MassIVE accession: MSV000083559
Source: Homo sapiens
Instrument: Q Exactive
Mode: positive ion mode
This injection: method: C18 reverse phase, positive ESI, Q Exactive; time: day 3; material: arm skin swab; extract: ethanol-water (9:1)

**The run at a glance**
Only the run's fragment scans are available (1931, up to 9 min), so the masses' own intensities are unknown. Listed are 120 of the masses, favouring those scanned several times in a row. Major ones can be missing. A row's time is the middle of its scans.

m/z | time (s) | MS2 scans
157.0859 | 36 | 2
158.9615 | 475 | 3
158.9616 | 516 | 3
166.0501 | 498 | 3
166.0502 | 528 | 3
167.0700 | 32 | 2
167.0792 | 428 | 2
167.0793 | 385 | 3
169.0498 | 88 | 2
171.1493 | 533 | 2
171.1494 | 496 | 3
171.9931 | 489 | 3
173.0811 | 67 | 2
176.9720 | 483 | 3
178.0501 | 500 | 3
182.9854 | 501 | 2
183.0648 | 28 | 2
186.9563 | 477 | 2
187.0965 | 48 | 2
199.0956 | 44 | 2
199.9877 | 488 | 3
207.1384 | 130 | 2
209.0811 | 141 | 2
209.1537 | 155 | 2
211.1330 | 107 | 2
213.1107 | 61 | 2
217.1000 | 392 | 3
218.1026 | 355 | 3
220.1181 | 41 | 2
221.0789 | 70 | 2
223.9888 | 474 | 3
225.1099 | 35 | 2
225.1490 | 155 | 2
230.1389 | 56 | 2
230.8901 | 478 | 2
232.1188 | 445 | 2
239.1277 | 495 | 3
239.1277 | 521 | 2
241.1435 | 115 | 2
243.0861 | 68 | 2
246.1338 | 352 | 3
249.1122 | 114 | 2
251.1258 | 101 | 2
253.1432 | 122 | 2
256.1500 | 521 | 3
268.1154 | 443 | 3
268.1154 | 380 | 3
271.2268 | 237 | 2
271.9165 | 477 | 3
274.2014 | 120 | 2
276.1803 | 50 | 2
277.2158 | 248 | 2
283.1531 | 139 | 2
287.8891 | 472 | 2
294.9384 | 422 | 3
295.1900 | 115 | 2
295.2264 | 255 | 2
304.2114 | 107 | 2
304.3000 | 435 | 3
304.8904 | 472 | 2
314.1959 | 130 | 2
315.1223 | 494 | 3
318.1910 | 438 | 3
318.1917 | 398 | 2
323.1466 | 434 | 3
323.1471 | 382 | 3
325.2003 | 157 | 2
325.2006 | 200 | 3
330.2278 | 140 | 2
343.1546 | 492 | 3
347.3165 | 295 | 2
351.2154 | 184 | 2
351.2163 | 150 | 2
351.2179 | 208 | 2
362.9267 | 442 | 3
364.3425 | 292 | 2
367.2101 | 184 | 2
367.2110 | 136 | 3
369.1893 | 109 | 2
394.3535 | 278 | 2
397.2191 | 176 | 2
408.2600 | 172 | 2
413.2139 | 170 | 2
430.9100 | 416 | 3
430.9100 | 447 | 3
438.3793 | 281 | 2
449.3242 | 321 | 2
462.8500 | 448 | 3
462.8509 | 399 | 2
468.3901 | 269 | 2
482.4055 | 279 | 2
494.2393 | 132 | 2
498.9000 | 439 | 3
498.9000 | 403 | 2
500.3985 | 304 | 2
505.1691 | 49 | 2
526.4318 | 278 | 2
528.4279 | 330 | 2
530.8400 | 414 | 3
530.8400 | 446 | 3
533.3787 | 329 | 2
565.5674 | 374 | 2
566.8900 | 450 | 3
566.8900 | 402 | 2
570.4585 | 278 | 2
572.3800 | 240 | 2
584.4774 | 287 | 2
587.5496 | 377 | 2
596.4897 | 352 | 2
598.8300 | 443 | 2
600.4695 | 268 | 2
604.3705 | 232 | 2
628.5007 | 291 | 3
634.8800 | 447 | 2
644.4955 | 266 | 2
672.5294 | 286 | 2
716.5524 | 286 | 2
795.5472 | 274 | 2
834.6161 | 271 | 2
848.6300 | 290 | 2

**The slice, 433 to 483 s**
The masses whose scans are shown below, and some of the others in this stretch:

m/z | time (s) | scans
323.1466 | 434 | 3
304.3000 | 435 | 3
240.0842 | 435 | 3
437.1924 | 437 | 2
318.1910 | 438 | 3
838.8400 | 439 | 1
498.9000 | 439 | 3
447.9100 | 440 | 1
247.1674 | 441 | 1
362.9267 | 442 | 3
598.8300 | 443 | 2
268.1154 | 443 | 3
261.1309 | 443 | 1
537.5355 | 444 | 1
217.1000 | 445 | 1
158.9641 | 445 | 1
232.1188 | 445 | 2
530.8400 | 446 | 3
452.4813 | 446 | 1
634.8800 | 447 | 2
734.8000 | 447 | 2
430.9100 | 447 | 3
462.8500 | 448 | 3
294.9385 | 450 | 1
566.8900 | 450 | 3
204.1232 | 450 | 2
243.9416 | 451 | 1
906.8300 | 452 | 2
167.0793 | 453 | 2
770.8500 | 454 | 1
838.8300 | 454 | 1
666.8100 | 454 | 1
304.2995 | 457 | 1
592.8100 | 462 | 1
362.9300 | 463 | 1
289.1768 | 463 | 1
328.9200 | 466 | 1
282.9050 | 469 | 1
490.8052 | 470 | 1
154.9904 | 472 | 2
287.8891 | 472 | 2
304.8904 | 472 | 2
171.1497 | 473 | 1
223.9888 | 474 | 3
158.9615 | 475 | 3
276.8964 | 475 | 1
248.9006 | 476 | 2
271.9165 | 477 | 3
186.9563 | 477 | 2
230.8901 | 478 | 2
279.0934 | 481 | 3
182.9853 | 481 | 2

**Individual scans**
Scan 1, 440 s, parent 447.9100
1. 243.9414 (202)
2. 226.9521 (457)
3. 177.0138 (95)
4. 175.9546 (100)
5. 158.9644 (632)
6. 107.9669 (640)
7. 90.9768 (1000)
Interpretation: Reads as inorganic or metal-containing ion. (p = 0.80)

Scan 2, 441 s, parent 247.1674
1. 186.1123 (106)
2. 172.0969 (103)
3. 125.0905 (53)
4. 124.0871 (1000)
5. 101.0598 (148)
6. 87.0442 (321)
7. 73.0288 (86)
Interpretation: Possibly a dimer of the ion at 124.0871. By mass alone: 87.0442 C4H7O2+, 73.0288 C3H5O2+.

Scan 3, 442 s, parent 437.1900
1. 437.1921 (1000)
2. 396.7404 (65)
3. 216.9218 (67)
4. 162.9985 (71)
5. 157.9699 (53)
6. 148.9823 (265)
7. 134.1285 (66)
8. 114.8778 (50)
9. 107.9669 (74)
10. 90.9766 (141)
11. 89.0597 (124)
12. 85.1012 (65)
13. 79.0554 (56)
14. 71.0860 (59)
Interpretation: Ion formula probably C24H30NaO6+. This scan alone may not settle the call.

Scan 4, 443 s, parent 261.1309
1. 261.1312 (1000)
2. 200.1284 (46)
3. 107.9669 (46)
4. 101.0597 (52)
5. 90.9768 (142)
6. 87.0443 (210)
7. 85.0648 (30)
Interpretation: Likely pentaethylene glycol, OCCOCCOCCOCCOCCO (C10H22O6, [M+Na]+). (p = 0.82). Likely class: Organooxygen compounds. This ion alone may not settle the call.
Peaks:
  85.0648 = C5H9O+
  87.0443 = C4H7O2+
  101.0597 = C5H9O2+
  261.1312 = precursor

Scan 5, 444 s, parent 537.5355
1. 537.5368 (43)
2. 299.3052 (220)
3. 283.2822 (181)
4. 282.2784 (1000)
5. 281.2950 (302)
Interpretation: [M+H]+ of C34H68N2O2; a weak lead is N-[2-(hexadecanoylamino)ethyl]hexadecanamide, CCCCCCCCCCCCCCCC(=O)NCCNC(=O)CCCCCCCCCCCCCCC or something close to it. (p = 0.68). Likely class: Fatty Acyls.
Peaks:
  281.2950 = C18H37N2+
  282.2784 = C18H36NO+
  299.3052 = C18H39N2O+
  537.5368 = precursor

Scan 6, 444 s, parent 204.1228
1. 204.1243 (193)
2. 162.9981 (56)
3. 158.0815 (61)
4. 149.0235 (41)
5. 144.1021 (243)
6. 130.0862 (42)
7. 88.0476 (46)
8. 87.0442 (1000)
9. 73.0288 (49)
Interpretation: Ion formula probably C9H18NO4+. (p = 0.74).
Peaks:
  73.0288 = C3H5O2+
  87.0442 = C4H7O2+
  130.0862 = C6H12NO2+ (C3H6O2 lost)
  144.1021 = C7H14NO2+ (C2H4O2 lost)
  158.0815 = C7H12NO3+ (C2H6O lost)
  204.1243 = precursor

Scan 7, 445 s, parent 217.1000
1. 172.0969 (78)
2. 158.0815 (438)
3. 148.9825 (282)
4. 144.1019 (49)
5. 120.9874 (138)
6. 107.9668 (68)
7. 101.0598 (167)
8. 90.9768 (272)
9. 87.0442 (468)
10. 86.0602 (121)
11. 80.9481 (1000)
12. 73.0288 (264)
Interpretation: By mass alone: 87.0442 C4H7O2+, 86.0602 C4H8NO+, 73.0288 C3H5O2+.

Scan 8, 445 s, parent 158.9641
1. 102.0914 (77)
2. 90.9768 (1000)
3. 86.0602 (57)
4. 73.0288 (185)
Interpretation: No annotation.

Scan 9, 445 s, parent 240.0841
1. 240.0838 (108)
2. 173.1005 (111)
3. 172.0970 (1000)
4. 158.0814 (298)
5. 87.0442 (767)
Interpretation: Likely formula C9H15NO5 ([M+Na]+, ion C9H15NNaO5+). This ion alone may not settle the call. (p = 0.74).
Peaks:
  87.0442 = C4H7O2+
  158.0814 = C7H12NO3+ (C2H3NaO2 lost)
  172.0970 = C8H14NO3+ (CHNaO2 lost)
  240.0838 = precursor

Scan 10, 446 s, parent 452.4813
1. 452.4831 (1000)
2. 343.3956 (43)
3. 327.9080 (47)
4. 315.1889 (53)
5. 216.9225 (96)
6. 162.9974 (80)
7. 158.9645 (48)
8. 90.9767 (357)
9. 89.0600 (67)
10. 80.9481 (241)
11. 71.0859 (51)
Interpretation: By mass alone: 89.0600 C4H9O2+, 71.0859 C5H11+.

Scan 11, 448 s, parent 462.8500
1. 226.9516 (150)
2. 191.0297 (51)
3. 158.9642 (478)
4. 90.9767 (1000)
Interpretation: Probably not a sample metabolite as such: salt cluster ion, C4H8O10Cl2Na6K+. (p = 0.87)

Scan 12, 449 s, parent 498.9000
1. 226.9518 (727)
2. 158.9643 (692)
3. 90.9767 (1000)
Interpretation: Reads as salt cluster ion. (p = 0.96)

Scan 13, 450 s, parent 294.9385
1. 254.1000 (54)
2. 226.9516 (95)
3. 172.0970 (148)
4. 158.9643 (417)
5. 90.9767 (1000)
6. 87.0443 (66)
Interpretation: Reads as salt cluster ion. (p = 0.80)

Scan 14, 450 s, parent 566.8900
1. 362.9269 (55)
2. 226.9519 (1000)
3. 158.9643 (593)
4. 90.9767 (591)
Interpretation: Reads as salt cluster ion. (p = 0.80)

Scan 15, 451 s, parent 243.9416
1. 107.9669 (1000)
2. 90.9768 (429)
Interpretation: Reads as inorganic or metal-containing ion. (p = 0.80)

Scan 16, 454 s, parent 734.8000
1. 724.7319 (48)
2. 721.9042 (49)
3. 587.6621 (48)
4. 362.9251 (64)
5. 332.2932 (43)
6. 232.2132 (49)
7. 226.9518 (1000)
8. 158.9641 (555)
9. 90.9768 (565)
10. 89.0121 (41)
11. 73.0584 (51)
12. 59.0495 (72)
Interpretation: Probably not a sample metabolite as such: salt cluster ion, C8H4O10Cl2F12Na6K+. (p = 0.60)

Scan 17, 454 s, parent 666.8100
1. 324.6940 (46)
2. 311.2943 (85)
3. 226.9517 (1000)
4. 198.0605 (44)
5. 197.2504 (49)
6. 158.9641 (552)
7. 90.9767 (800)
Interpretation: Reads as inorganic or metal-containing ion. (p = 0.80)

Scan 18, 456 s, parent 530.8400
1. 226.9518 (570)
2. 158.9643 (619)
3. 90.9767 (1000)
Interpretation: Probably not a sample metabolite as such: salt cluster ion, C5H9O12Cl2Na7K+. (p = 0.85)

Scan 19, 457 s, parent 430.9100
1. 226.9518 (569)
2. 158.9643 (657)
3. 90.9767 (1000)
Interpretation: Reads as salt cluster ion. (p = 0.80)

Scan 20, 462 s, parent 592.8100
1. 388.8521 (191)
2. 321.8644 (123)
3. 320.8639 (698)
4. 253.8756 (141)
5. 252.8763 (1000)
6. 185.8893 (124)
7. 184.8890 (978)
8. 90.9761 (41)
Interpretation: Reads as inorganic or metal-containing ion. (p = 0.80)

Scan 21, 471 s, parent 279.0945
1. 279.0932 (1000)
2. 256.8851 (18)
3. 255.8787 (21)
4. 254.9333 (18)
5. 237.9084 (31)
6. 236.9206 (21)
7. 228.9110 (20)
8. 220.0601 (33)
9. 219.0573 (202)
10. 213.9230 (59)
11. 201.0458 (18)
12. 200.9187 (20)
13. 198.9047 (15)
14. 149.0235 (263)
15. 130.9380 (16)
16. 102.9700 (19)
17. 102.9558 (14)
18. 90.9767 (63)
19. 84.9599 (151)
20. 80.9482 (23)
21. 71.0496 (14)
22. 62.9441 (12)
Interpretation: Composition C18H16OP+; not identified further. This scan alone may not settle the call.

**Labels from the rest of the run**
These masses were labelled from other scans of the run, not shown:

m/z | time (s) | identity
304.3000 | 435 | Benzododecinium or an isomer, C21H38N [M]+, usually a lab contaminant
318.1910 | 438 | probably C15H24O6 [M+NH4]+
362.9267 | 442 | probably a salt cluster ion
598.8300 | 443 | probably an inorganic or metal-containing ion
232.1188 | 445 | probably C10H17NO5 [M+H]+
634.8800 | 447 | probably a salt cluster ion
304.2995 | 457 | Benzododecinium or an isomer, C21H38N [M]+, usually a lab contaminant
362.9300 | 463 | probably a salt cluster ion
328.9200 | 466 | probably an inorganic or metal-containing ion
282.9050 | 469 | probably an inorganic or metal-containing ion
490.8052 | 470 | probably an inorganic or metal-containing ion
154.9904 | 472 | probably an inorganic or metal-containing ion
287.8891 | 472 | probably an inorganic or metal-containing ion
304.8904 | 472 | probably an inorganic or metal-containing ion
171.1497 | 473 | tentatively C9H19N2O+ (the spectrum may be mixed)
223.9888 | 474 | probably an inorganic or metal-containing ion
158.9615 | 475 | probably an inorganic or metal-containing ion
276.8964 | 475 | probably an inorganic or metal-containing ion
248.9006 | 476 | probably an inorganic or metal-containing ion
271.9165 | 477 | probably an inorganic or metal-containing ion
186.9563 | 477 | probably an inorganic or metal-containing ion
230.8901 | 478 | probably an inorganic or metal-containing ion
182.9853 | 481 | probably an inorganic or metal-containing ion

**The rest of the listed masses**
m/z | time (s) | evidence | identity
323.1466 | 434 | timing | probably [M+Na]+ of the molecule that gives 318.1910 (C15H24O6)
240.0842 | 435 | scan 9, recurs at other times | probably C9H15NO5 [M+Na]+ (perhaps background, or a peak's tail)
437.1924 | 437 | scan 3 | tentatively C24H30NaO6+
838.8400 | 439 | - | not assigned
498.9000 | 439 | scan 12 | probably a salt cluster ion
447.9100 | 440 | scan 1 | probably an inorganic or metal-containing ion
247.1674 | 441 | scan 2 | not assigned
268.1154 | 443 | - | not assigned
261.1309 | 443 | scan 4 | likely pentaethylene glycol, C10H22O6 [M+Na]+, usually a lab contaminant
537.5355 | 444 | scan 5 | tentatively N-[2-(hexadecanoylamino)ethyl]hexadecanamide or an isomer, C34H68N2O2 [M+H]+, usually a lab contaminant
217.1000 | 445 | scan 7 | not assigned
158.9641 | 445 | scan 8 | not assigned
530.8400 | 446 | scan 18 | probably a salt cluster ion
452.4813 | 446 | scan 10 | not assigned
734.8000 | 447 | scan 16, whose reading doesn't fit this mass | not assigned
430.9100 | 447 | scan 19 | probably a salt cluster ion
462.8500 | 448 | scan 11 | probably a salt cluster ion
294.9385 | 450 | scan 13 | probably a salt cluster ion
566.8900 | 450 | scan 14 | probably a salt cluster ion
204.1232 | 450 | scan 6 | tentatively C9H18NO4+
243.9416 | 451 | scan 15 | probably an inorganic or metal-containing ion
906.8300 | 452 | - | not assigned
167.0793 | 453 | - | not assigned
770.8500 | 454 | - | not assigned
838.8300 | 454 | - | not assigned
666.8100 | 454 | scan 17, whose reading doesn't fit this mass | not assigned
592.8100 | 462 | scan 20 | probably an inorganic or metal-containing ion
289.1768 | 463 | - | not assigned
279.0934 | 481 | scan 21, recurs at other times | probably C18H16OP+ (perhaps background, or a peak's tail)

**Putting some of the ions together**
- At 438 s, 2 masses probably come from one molecule, C15H24O6: 318.1910 [M+NH4]+ and 323.1466 [M+Na]+.